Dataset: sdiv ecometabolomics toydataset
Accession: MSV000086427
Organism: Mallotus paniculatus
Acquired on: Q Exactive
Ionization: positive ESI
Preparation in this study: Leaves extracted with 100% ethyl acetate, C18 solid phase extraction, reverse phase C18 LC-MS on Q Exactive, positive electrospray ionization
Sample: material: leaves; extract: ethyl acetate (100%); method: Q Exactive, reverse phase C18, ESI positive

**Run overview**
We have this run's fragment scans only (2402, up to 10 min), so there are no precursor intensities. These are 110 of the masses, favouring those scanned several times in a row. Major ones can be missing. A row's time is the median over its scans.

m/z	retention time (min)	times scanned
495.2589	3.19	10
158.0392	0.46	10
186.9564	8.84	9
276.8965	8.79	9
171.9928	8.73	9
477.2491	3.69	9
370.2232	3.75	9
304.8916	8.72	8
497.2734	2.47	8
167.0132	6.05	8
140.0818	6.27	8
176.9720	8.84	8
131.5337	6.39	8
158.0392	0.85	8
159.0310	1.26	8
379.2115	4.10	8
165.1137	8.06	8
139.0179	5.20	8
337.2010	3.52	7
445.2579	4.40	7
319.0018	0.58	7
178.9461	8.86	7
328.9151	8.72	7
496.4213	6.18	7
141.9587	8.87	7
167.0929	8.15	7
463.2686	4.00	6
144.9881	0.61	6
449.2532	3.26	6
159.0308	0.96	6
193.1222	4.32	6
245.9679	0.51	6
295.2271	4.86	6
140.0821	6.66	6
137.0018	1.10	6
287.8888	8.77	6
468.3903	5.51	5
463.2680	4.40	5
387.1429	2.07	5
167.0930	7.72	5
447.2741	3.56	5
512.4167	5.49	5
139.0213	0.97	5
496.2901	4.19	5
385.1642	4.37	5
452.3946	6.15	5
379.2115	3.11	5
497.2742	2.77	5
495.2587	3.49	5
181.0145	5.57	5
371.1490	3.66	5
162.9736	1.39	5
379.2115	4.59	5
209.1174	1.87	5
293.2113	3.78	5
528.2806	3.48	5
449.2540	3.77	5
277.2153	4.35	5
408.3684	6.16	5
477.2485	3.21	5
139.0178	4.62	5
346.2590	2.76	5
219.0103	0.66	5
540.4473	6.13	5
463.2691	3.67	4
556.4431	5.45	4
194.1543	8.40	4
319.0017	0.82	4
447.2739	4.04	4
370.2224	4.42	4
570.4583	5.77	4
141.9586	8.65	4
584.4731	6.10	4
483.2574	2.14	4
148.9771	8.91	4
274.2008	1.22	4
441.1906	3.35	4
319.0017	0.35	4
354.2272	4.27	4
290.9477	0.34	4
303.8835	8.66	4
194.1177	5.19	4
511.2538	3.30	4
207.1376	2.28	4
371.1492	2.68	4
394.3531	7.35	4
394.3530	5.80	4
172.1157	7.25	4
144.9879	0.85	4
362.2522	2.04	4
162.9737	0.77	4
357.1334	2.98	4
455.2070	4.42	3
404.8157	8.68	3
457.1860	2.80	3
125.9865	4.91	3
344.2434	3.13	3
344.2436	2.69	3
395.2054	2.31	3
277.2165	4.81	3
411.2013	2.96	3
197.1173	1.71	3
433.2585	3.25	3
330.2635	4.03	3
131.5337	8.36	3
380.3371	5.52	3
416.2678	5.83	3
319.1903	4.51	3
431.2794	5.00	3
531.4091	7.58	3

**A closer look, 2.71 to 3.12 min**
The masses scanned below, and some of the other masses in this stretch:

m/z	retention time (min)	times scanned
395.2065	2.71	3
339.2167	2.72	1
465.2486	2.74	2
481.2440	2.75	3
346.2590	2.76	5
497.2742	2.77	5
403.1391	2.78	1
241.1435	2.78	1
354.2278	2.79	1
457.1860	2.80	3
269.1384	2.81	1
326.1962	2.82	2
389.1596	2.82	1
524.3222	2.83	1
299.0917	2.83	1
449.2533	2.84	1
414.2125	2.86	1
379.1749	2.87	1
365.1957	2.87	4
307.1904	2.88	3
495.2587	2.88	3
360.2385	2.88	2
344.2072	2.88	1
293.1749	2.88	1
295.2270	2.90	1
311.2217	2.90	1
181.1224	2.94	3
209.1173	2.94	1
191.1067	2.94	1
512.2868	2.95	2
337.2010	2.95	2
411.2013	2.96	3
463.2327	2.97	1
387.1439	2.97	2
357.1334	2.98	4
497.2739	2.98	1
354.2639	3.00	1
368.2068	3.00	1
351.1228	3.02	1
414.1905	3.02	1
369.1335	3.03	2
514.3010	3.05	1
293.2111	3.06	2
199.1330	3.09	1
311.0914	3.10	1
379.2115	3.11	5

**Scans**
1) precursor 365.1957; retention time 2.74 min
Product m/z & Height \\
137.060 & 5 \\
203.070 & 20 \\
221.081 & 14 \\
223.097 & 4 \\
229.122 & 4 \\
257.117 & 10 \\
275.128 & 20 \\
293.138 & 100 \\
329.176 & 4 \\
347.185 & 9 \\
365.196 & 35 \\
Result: Ion C20H29O6+, likely [M+H]+ of C20H28O6; structure open. (p = 0.91).
Fragment ions:
  137.060 C8H9O2+
  203.070 C12H11O3+ (loss of C8H18O3)
  221.081 C12H13O4+ (loss of C8H16O2)
  223.097 C12H15O4+ (loss of C8H14O2)
  275.128 C16H19O4+ (loss of C4H10O2)
  293.138 C16H21O5+ (loss of C4H8O)
  329.176 C20H25O4+ (loss of 2 H2O)
  347.185 C20H27O5+ (loss of H2O)
  365.196 C20H29O6+ (precursor)

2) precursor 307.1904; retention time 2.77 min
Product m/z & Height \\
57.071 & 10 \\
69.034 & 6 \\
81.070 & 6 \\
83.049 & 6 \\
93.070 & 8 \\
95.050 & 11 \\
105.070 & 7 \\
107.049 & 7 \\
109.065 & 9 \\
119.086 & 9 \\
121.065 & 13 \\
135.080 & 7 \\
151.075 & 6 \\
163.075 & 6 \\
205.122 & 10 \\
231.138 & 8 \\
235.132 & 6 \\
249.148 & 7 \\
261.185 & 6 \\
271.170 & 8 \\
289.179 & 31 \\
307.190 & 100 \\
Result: Ion formula C18H27O4+; adduct and structure open. (p = 0.99).
Fragment ions:
  57.071 C4H9+
  69.034 C4H5O+
  81.070 C6H9+
  83.049 C5H7O+
  93.070 C7H9+
  95.050 C6H7O+
  105.070 C8H9+
  107.049 C7H7O+
  109.065 C7H9O+ (loss of C11H18O3)
  119.086 C9H11+ (loss of C9H16O4)
  121.065 C8H9O+ (loss of C10H18O3)
  135.080 C9H11O+ (loss of C9H16O3)
  151.075 C9H11O2+ (loss of C9H16O2)
  163.075 C10H11O2+ (loss of C8H16O2)
  205.122 C13H17O2+ (loss of C5H10O2)
  231.138 C15H19O2+ (loss of C3H8O2)
  235.132 C14H19O3+ (loss of C4H8O)
  249.148 C15H21O3+ (loss of C3H6O)
  261.185 C17H25O2+ (loss of CH2O2)
  271.170 C18H23O2+ (loss of 2 H2O)
  289.179 C18H25O3+ (loss of H2O)
  307.190 C18H27O4+ (precursor)

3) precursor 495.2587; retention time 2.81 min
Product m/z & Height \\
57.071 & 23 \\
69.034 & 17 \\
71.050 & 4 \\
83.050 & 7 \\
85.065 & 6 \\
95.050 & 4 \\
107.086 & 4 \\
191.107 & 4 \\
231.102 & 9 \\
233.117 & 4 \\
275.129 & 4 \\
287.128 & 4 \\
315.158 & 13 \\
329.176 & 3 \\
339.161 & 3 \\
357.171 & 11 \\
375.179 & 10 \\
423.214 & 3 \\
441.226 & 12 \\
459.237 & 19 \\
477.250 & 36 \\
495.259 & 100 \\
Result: Ion formula probably C26H39O9+. This ion alone may not settle the call. (p = 0.73).
Fragment ions:
  57.071 C4H9+
  69.034 C4H5O+
  71.050 C4H7O+
  83.050 C5H7O+
  85.065 C5H9O+
  95.050 C6H7O+
  107.086 C8H11+
  191.107 C12H15O2+
  231.102 C14H15O3+
  233.117 C14H17O3+
  275.129 C16H19O4+
  287.128 C17H19O4+
  329.176 C20H25O4+ (loss of C6H14O5)
  375.179 C21H27O6+ (loss of C5H12O3)
  441.226 C26H33O6+ (loss of 3 H2O)
  459.237 C26H35O7+ (loss of 2 H2O)
  477.250 C26H37O8+ (loss of H2O)
  495.259 C26H39O9+ (precursor)

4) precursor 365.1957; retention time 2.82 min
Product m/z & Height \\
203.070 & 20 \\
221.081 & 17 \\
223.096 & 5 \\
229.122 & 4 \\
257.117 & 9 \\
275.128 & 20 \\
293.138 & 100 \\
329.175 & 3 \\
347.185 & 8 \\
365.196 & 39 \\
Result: Ion C20H29O6+, likely [M+H]+ of C20H28O6; structure open. (p = 0.91).
Fragment ions:
  203.070 C12H11O3+ (loss of C8H18O3)
  221.081 C12H13O4+ (loss of C8H16O2)
  223.096 C12H15O4+ (loss of C8H14O2)
  275.128 C16H19O4+ (loss of C4H10O2)
  293.138 C16H21O5+ (loss of C4H8O)
  347.185 C20H27O5+ (loss of H2O)
  365.196 C20H29O6+ (precursor)

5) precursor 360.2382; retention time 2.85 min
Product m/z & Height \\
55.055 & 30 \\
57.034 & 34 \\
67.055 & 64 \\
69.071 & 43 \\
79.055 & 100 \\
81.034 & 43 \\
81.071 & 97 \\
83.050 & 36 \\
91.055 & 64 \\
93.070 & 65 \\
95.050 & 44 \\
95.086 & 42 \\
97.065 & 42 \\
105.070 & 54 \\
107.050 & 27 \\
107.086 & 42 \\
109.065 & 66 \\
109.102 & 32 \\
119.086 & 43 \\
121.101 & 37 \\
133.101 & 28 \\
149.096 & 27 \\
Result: Ion C18H34NO6+, likely [M+NH4]+ of C18H30O6; structure open. (p = 0.98).
Fragment ions:
  55.055 C4H7+
  57.034 C3H5O+
  67.055 C5H7+
  69.071 C5H9+
  79.055 C6H7+
  81.034 C5H5O+
  81.071 C6H9+
  83.050 C5H7O+
  91.055 C7H7+
  93.070 C7H9+
  95.050 C6H7O+
  95.086 C7H11+
  97.065 C6H9O+
  105.070 C8H9+
  107.050 C7H7O+
  107.086 C8H11+
  109.065 C7H9O+
  109.102 C8H13+
  119.086 C9H11+
  121.101 C9H13+
  133.101 C10H13+
  149.096 C10H13O+

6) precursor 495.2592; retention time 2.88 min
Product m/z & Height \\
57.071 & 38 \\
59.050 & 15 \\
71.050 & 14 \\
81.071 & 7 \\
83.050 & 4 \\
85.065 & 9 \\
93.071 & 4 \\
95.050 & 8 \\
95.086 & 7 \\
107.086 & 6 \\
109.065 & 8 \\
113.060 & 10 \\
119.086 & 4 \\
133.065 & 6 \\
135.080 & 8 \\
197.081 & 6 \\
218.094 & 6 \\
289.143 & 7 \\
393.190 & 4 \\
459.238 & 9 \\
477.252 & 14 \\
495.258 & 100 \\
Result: Ion formula probably C26H39O9+. (p = 0.78).
Fragment ions:
  57.071 C4H9+
  59.050 C3H7O+
  71.050 C4H7O+
  81.071 C6H9+
  83.050 C5H7O+
  85.065 C5H9O+
  93.071 C7H9+
  95.050 C6H7O+
  95.086 C7H11+
  107.086 C8H11+
  109.065 C7H9O+
  113.060 C6H9O2+
  119.086 C9H11+
  133.065 C9H9O+
  135.080 C9H11O+
  197.081 C10H13O4+
  218.094 C13H14O3+•
  289.143 C17H21O4+
  393.190 C21H29O7+ (loss of C5H10O2)
  459.238 C26H35O7+ (loss of 2 H2O)
  477.252 C26H37O8+ (loss of H2O)
  495.258 C26H39O9+ (precursor)

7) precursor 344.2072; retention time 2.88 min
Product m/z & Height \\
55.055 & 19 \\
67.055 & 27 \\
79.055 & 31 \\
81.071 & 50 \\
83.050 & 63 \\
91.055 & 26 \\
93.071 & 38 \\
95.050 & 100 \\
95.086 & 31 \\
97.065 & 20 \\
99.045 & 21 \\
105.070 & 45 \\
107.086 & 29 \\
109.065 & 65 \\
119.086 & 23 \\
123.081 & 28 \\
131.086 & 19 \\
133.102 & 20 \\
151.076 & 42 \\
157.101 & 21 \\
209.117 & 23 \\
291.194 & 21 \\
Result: Ion C17H30NO6+, likely [M+NH4]+ of C17H26O6; structure open. (p = 0.91).
Fragment ions:
  55.055 C4H7+
  67.055 C5H7+
  79.055 C6H7+
  81.071 C6H9+
  83.050 C5H7O+
  91.055 C7H7+
  93.071 C7H9+
  95.050 C6H7O+
  95.086 C7H11+
  97.065 C6H9O+
  99.045 C5H7O2+
  105.070 C8H9+
  107.086 C8H11+
  109.065 C7H9O+
  119.086 C9H11+
  123.081 C8H11O+
  131.086 C10H11+
  133.102 C10H13+
  151.076 C9H11O2+ (loss of C8H19NO4)
  157.101 C12H13+
  209.117 C12H17O3+ (loss of C5H13NO3)

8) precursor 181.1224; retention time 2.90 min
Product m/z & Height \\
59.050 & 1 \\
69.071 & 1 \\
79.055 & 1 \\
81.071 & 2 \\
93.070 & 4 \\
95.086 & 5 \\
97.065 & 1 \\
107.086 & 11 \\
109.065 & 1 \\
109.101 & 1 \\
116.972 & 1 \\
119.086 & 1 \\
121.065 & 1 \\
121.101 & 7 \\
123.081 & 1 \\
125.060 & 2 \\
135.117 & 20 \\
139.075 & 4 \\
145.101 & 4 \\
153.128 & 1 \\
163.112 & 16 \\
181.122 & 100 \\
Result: Neutral formula C11H16O2 ([M+H]+); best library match Dihydroactinidiolide, SMILES CC1(C)CCCC2(C)OC(=O)C=C12.
Fragment ions:
  59.050 C3H7O+ (loss of C8H10O)
  69.071 C5H9+ (loss of C6H8O2)
  79.055 C6H7+ (loss of C5H10O2)
  81.071 C6H9+ (loss of C5H8O2)
  93.070 C7H9+ (loss of C4H8O2)
  95.086 C7H11+ (loss of C4H6O2)
  97.065 C6H9O+ (loss of C5H8O)
  107.086 C8H11+ (loss of C3H6O2)
  109.101 C8H13+ (loss of C3H4O2)
  119.086 C9H11+ (loss of C2H6O2)
  121.065 C8H9O+ (loss of C3H8O)
  121.101 C9H13+ (loss of C2H4O2)
  123.081 C8H11O+ (loss of C3H6O)
  125.060 C7H9O2+ (loss of C4H8)
  135.117 C10H15+ (loss of CH2O2)
  139.075 C8H11O2+ (loss of C3H6)
  145.101 C11H13+ (loss of 2 H2O)
  153.128 C10H17O+ (loss of CO)
  163.112 C11H15O+ (loss of H2O)
  181.122 C11H17O2+ (precursor)

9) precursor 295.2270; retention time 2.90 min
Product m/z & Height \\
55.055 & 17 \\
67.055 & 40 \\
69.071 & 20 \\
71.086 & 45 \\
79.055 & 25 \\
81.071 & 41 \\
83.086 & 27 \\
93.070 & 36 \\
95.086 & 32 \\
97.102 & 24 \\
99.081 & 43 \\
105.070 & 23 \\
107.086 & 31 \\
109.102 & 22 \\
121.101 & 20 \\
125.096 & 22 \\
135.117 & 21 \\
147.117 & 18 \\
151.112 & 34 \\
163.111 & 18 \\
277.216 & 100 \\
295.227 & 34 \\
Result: Ion formula C18H31O3+; adduct and structure open. (p = 1.00).
Fragment ions:
  55.055 C4H7+
  67.055 C5H7+
  69.071 C5H9+
  71.086 C5H11+
  79.055 C6H7+
  81.071 C6H9+
  83.086 C6H11+
  93.070 C7H9+
  95.086 C7H11+
  97.102 C7H13+ (loss of C11H18O3)
  99.081 C6H11O+ (loss of C12H20O2)
  105.070 C8H9+ (loss of C10H22O3)
  107.086 C8H11+ (loss of C10H20O3)
  109.102 C8H13+ (loss of C10H18O3)
  121.101 C9H13+ (loss of C9H18O3)
  125.096 C8H13O+ (loss of C10H18O2)
  135.117 C10H15+ (loss of C8H16O3)
  147.117 C11H15+ (loss of C7H16O3)
  151.112 C10H15O+ (loss of C8H16O2)
  163.111 C11H15O+ (loss of C7H16O2)
  277.216 C18H29O2+ (loss of H2O)
  295.227 C18H31O3+ (precursor)

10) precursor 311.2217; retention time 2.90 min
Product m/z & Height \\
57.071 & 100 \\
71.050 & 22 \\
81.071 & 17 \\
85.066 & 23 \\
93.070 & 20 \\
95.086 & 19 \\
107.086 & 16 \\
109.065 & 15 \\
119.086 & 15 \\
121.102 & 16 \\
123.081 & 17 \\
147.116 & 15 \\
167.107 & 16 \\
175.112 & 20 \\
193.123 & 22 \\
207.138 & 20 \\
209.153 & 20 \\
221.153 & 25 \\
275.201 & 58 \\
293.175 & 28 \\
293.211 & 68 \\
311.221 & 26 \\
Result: Ion formula C18H31O4+; adduct and structure open. (p = 0.99).
Fragment ions:
  57.071 C4H9+
  71.050 C4H7O+
  81.071 C6H9+
  85.066 C5H9O+
  93.070 C7H9+
  95.086 C7H11+
  107.086 C8H11+
  109.065 C7H9O+
  119.086 C9H11+ (loss of C9H20O4)
  121.102 C9H13+ (loss of C9H18O4)
  123.081 C8H11O+ (loss of C10H20O3)
  147.116 C11H15+ (loss of C7H16O4)
  167.107 C10H15O2+ (loss of C8H16O2)
  193.123 C12H17O2+ (loss of C6H14O2)
  207.138 C13H19O2+ (loss of C5H12O2)
  221.153 C14H21O2+ (loss of C4H10O2)
  275.201 C18H27O2+ (loss of 2 H2O)
  293.211 C18H29O3+ (loss of H2O)
  311.221 C18H31O4+ (precursor)

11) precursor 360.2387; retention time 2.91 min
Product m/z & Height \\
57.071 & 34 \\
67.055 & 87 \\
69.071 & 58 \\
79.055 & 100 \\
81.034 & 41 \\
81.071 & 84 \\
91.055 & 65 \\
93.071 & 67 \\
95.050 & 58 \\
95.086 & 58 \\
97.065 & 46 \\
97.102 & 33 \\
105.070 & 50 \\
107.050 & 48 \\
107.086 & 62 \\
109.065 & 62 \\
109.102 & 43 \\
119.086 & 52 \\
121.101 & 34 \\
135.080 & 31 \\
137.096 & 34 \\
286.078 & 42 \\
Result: Ion C18H34NO6+, likely [M+NH4]+ of C18H30O6; structure open. (p = 0.97).
Fragment ions:
  57.071 C4H9+
  67.055 C5H7+
  69.071 C5H9+
  79.055 C6H7+
  81.034 C5H5O+
  81.071 C6H9+
  91.055 C7H7+
  93.071 C7H9+
  95.050 C6H7O+
  95.086 C7H11+
  97.065 C6H9O+
  97.102 C7H13+
  105.070 C8H9+
  107.050 C7H7O+
  107.086 C8H11+
  109.065 C7H9O+
  109.102 C8H13+
  119.086 C9H11+
  121.101 C9H13+
  135.080 C9H11O+
  137.096 C9H13O+

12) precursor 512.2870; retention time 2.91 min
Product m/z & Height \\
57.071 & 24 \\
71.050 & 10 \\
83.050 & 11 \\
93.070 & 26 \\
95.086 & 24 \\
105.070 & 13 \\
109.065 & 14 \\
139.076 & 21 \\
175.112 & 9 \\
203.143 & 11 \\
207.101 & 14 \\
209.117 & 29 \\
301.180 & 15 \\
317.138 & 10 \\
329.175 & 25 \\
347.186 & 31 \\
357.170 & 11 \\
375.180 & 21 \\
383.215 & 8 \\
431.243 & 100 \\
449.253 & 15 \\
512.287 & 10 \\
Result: Ion C26H42NO9+, likely [M+NH4]+ of C26H38O9; structure open. (p = 0.92).
Fragment ions:
  57.071 C4H9+
  71.050 C4H7O+
  83.050 C5H7O+
  93.070 C7H9+
  95.086 C7H11+
  105.070 C8H9+
  109.065 C7H9O+
  139.076 C8H11O2+
  175.112 C12H15O+
  203.143 C14H19O+
  207.101 C12H15O3+
  209.117 C12H17O3+
  301.180 C19H25O3+
  347.186 C20H27O5+ (loss of C6H15NO4)
  431.243 C25H35O6+
  449.253 C25H37O7+ (loss of CH5NO2)
  512.287 C26H42NO9+ (precursor)

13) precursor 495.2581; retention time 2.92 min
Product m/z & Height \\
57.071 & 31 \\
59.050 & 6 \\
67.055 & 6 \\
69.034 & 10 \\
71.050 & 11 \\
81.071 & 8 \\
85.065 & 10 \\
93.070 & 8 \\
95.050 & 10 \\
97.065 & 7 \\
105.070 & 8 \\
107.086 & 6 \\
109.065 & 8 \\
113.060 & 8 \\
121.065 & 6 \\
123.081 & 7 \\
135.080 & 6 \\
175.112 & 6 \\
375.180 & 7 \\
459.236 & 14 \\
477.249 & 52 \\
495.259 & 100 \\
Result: Elutes with scan 12, and the two masses fit one molecule, C26H38O9, as [M+NH4]+ there and [M+H]+ here. The ion is then C26H39O9+.
Fragment ions:
  57.071 C4H9+
  59.050 C3H7O+
  67.055 C5H7+
  69.034 C4H5O+
  71.050 C4H7O+
  81.071 C6H9+
  85.065 C5H9O+
  93.070 C7H9+
  95.050 C6H7O+
  97.065 C6H9O+
  105.070 C8H9+
  107.086 C8H11+
  109.065 C7H9O+
  113.060 C6H9O2+
  121.065 C8H9O+
  123.081 C8H11O+
  135.080 C9H11O+
  175.112 C12H15O+
  375.180 C21H27O6+ (loss of C5H12O3)
  459.236 C26H35O7+ (loss of 2 H2O)
  477.249 C26H37O8+ (loss of H2O)
  495.259 C26H39O9+ (precursor)

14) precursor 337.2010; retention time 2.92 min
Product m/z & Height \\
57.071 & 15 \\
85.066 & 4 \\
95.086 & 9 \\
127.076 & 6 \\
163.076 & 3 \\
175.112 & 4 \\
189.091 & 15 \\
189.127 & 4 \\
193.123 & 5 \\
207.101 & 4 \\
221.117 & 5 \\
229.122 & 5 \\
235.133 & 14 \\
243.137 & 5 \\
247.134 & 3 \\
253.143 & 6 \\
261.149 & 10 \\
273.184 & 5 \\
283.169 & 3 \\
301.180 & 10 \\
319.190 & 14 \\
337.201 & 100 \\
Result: Ion formula C19H29O5+; adduct and structure open. (p = 0.99).
Fragment ions:
  57.071 C4H9+
  85.066 C5H9O+
  95.086 C7H11+
  127.076 C7H11O2+
  163.076 C10H11O2+ (loss of C9H18O3)
  175.112 C12H15O+ (loss of C7H14O4)
  189.091 C12H13O2+ (loss of C7H16O3)
  189.127 C13H17O+ (loss of C6H12O4)
  193.123 C12H17O2+ (loss of C7H12O3)
  221.117 C13H17O3+ (loss of C6H12O2)
  235.133 C14H19O3+ (loss of C5H10O2)
  243.137 C16H19O2+
  247.134 C15H19O3+ (loss of C4H10O2)
  253.143 C14H21O4+ (loss of C5H8O)
  261.149 C16H21O3+ (loss of C3H8O2)
  273.184 C18H25O2+ (loss of CH2O2 + H2O)
  283.169 C19H23O2+ (loss of 3 H2O)
  301.180 C19H25O3+ (loss of 2 H2O)
  319.190 C19H27O4+ (loss of H2O)
  337.201 C19H29O5+ (precursor)

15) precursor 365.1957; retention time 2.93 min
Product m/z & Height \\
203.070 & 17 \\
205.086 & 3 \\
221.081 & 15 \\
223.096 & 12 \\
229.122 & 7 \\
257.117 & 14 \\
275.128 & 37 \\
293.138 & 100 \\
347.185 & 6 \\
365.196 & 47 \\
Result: Ion C20H29O6+, likely [M+H]+ of C20H28O6; structure open. (p = 0.90).
Fragment ions:
  203.070 C12H11O3+ (loss of C8H18O3)
  221.081 C12H13O4+ (loss of C8H16O2)
  223.096 C12H15O4+ (loss of C8H14O2)
  229.122 C15H17O2+ (loss of C5H12O4)
  275.128 C16H19O4+ (loss of C4H10O2)
  293.138 C16H21O5+ (loss of C4H8O)
  347.185 C20H27O5+ (loss of H2O)
  365.196 C20H29O6+ (precursor)

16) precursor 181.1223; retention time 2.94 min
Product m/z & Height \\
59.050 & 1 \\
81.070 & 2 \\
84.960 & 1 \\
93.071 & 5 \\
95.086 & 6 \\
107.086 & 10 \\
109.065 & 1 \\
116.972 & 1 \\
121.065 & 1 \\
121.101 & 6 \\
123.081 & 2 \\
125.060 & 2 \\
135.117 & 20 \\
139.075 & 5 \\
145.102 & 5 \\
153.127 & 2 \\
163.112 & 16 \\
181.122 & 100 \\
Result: [M+H]+ of Dihydroactinidiolide (C11H16O2); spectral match. CC1(C)CCCC2(C)OC(=O)C=C12.
Fragment ions:
  59.050 C3H7O+ (loss of C8H10O)
  81.070 C6H9+ (loss of C5H8O2)
  93.071 C7H9+ (loss of C4H8O2)
  95.086 C7H11+ (loss of C4H6O2)
  107.086 C8H11+ (loss of C3H6O2)
  121.065 C8H9O+ (loss of C3H8O)
  121.101 C9H13+ (loss of C2H4O2)
  123.081 C8H11O+ (loss of C3H6O)
  125.060 C7H9O2+ (loss of C4H8)
  135.117 C10H15+ (loss of CH2O2)
  139.075 C8H11O2+ (loss of C3H6)
  145.102 C11H13+ (loss of 2 H2O)
  153.127 C10H17O+ (loss of CO)
  163.112 C11H15O+ (loss of H2O)
  181.122 C11H17O2+ (precursor)

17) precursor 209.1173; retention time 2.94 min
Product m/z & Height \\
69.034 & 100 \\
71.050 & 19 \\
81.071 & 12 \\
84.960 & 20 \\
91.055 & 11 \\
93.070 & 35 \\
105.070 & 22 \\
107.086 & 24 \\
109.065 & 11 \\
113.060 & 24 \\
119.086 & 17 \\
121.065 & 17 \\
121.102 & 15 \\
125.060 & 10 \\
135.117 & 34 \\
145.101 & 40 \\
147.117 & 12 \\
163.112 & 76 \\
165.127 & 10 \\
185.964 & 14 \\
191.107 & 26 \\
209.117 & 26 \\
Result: Ion formula C12H17O3+; adduct and structure open. (p = 1.00).
Fragment ions:
  69.034 C4H5O+ (loss of C8H12O2)
  71.050 C4H7O+ (loss of C8H10O2)
  81.071 C6H9+ (loss of C6H8O3)
  91.055 C7H7+ (loss of C5H10O3)
  93.070 C7H9+ (loss of C5H8O3)
  105.070 C8H9+ (loss of C4H8O3)
  107.086 C8H11+ (loss of C4H6O3)
  109.065 C7H9O+ (loss of C5H8O2)
  113.060 C6H9O2+ (loss of C6H8O)
  119.086 C9H11+ (loss of C3H6O3)
  121.065 C8H9O+ (loss of C4H8O2)
  121.102 C9H13+ (loss of C3H4O3)
  125.060 C7H9O2+ (loss of C5H8O)
  135.117 C10H15+ (loss of C2H2O3)
  145.101 C11H13+ (loss of CH2O2 + H2O)
  147.117 C11H15+ (loss of CH2O3)
  163.112 C11H15O+ (loss of CH2O2)
  165.127 C11H17O+ (loss of CO2)
  191.107 C12H15O2+ (loss of H2O)
  209.117 C12H17O3+ (precursor)

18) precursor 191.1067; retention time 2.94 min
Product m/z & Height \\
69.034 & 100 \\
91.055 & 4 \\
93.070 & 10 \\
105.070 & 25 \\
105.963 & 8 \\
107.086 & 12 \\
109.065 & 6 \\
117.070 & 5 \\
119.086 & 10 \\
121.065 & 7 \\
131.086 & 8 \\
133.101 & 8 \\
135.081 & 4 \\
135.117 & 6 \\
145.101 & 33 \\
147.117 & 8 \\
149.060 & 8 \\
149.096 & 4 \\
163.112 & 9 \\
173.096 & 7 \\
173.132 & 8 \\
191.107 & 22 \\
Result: Ion formula C12H15O2+; adduct and structure open. (p = 1.00).
Fragment ions:
  69.034 C4H5O+ (loss of C8H10O)
  91.055 C7H7+ (loss of C5H8O2)
  93.070 C7H9+ (loss of C5H6O2)
  105.070 C8H9+ (loss of C4H6O2)
  107.086 C8H11+ (loss of C4H4O2)
  109.065 C7H9O+ (loss of C5H6O)
  117.070 C9H9+ (loss of C3H6O2)
  119.086 C9H11+ (loss of C3H4O2)
  121.065 C8H9O+ (loss of C4H6O)
  131.086 C10H11+ (loss of C2H4O2)
  133.101 C10H13+ (loss of C2H2O2)
  135.081 C9H11O+ (loss of C3H4O)
  135.117 C10H15+ (loss of C2O2)
  145.101 C11H13+ (loss of CH2O2)
  147.117 C11H15+ (loss of CO2)
  149.060 C9H9O2+ (loss of C3H6)
  149.096 C10H13O+ (loss of C2H2O)
  163.112 C11H15O+ (loss of CO)
  173.096 C12H13O+ (loss of H2O)
  191.107 C12H15O2+ (precursor)

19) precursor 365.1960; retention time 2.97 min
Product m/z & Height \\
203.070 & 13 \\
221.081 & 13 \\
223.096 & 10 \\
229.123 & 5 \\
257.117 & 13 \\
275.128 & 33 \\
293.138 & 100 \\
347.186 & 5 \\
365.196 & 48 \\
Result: Ion C20H29O6+, likely [M+H]+ of C20H28O6; structure open. (p = 0.91).
Fragment ions:
  203.070 C12H11O3+ (loss of C8H18O3)
  221.081 C12H13O4+ (loss of C8H16O2)
  223.096 C12H15O4+ (loss of C8H14O2)
  229.123 C15H17O2+ (loss of C5H12O4)
  275.128 C16H19O4+ (loss of C4H10O2)
  293.138 C16H21O5+ (loss of C4H8O)
  347.186 C20H27O5+ (loss of H2O)
  365.196 C20H29O6+ (precursor)

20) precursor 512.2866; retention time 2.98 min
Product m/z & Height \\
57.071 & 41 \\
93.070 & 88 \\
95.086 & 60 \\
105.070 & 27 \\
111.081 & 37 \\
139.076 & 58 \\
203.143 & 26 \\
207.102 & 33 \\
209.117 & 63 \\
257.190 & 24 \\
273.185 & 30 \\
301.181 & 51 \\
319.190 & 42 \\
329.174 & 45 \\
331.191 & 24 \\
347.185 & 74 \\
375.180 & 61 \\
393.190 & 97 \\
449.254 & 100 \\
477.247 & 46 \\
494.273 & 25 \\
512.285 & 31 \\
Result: Ion formula C26H42NO9+; adduct and structure open. (p = 0.93).
Fragment ions:
  57.071 C4H9+
  93.070 C7H9+
  95.086 C7H11+
  105.070 C8H9+
  111.081 C7H11O+
  139.076 C8H11O2+
  203.143 C14H19O+
  207.102 C12H15O3+
  209.117 C12H17O3+
  257.190 C18H25O+
  273.185 C18H25O2+
  301.181 C19H25O3+
  319.190 C19H27O4+ (loss of C7H15NO5)
  331.191 C20H27O4+ (loss of C6H15NO5)
  347.185 C20H27O5+ (loss of C6H15NO4)
  393.190 C21H29O7+ (loss of C5H13NO2)
  449.254 C25H37O7+ (loss of CH5NO2)
  477.247 C26H37O8+ (loss of H2O + NH3)
  494.273 C26H40NO8+ (loss of H2O)
  512.285 C26H42NO9+ (precursor)

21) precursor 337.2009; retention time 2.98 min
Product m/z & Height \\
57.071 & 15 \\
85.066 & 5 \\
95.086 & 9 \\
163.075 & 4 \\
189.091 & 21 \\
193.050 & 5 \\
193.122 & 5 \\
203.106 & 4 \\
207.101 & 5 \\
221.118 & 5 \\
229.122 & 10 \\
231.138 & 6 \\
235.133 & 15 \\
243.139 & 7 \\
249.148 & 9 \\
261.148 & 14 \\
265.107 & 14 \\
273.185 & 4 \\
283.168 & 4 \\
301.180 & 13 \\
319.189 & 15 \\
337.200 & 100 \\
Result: Ion formula C19H29O5+; adduct and structure open. (p = 0.99).
Fragment ions:
  57.071 C4H9+
  85.066 C5H9O+
  95.086 C7H11+
  163.075 C10H11O2+ (loss of C9H18O3)
  189.091 C12H13O2+ (loss of C7H16O3)
  193.050 C10H9O4+ (loss of C9H20O)
  193.122 C12H17O2+ (loss of C7H12O3)
  203.106 C13H15O2+ (loss of C6H14O3)
  207.101 C12H15O3+ (loss of C7H14O2)
  221.118 C13H17O3+ (loss of C6H12O2)
  231.138 C15H19O2+ (loss of C4H10O3)
  235.133 C14H19O3+ (loss of C5H10O2)
  243.139 C16H19O2+
  249.148 C15H21O3+ (loss of C4H8O2)
  261.148 C16H21O3+ (loss of C3H8O2)
  265.107 C14H17O5+ (loss of C5H12)
  273.185 C18H25O2+ (loss of CH2O2 + H2O)
  283.168 C19H23O2+ (loss of 3 H2O)
  301.180 C19H25O3+ (loss of 2 H2O)
  319.189 C19H27O4+ (loss of H2O)
  337.200 C19H29O5+ (precursor)

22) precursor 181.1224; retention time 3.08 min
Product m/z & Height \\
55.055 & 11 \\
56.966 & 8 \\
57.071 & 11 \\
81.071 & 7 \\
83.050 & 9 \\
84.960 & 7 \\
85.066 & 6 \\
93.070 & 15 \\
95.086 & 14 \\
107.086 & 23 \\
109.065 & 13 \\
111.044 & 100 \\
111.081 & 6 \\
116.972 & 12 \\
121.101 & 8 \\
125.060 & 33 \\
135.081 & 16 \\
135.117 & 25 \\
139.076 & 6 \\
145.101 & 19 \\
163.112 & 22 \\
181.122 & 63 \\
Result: Ion formula C11H17O2+; adduct and structure open. (p = 1.00).
Fragment ions:
  55.055 C4H7+ (loss of C7H10O2)
  57.071 C4H9+ (loss of C7H8O2)
  81.071 C6H9+ (loss of C5H8O2)
  83.050 C5H7O+ (loss of C6H10O)
  85.066 C5H9O+ (loss of C6H8O)
  93.070 C7H9+ (loss of C4H8O2)
  95.086 C7H11+ (loss of C4H6O2)
  107.086 C8H11+ (loss of C3H6O2)
  109.065 C7H9O+ (loss of C4H8O)
  111.044 C6H7O2+ (loss of C5H10)
  111.081 C7H11O+ (loss of C4H6O)
  121.101 C9H13+ (loss of C2H4O2)
  125.060 C7H9O2+ (loss of C4H8)
  135.081 C9H11O+ (loss of C2H6O)
  135.117 C10H15+ (loss of CH2O2)
  139.076 C8H11O2+ (loss of C3H6)
  145.101 C11H13+ (loss of 2 H2O)
  163.112 C11H15O+ (loss of H2O)
  181.122 C11H17O2+ (precursor)

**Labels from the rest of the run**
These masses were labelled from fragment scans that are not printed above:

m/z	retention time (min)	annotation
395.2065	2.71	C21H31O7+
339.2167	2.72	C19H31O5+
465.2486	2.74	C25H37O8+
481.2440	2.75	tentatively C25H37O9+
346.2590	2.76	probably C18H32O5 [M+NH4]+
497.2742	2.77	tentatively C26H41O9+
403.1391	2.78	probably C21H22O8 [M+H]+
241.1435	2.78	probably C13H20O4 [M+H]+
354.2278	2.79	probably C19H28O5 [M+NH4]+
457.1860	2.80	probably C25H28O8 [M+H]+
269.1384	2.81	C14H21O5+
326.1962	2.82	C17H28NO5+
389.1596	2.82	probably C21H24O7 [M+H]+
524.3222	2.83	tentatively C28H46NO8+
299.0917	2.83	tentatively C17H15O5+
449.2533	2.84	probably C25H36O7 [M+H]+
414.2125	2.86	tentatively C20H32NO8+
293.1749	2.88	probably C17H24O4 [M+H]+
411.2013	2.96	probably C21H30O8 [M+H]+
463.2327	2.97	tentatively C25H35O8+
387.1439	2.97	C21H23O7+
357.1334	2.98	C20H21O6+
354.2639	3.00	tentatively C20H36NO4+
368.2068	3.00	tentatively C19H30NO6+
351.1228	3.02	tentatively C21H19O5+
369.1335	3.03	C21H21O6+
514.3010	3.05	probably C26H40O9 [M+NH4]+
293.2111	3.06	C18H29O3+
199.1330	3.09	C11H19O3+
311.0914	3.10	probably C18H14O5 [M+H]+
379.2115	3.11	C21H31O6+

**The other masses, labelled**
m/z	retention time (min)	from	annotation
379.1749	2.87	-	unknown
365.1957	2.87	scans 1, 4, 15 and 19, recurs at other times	probably C20H28O6 [M+H]+ (perhaps background, or a peak's tail)
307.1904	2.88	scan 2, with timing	probably [M+H-2H2O]+ of the molecule that gives 360.2385 (C18H30O6)
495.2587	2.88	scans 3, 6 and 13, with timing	probably [M+H]+ of the molecule that gives 512.2868 (C26H38O9)
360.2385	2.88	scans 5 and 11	probably C18H30O6 [M+NH4]+
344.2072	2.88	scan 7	probably C17H26O6 [M+NH4]+
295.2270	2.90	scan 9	C18H31O3+
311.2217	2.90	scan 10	C18H31O4+
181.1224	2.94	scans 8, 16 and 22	putatively Dihydroactinidiolide, C11H16O2 [M+H]+
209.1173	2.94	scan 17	C12H17O3+
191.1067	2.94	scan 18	C12H15O2+
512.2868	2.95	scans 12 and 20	probably C26H38O9 [M+NH4]+
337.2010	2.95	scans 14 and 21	C19H29O5+
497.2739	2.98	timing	probably [M+H]+ of the molecule that gives 514.3010 (C26H40O9)
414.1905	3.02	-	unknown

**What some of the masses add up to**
- At 2.88 min, 2 masses probably come from one molecule, C18H30O6: 360.2385 [M+NH4]+ and 307.1904 [M+H-2H2O]+.
- At 2.95 min, 2 masses probably come from one molecule, C26H38O9: 512.2868 [M+NH4]+ and 495.2587 [M+H]+.
- At 3.05 min, 2 masses probably come from one molecule, C26H40O9: 514.3010 [M+NH4]+ and 497.2739 [M+H]+.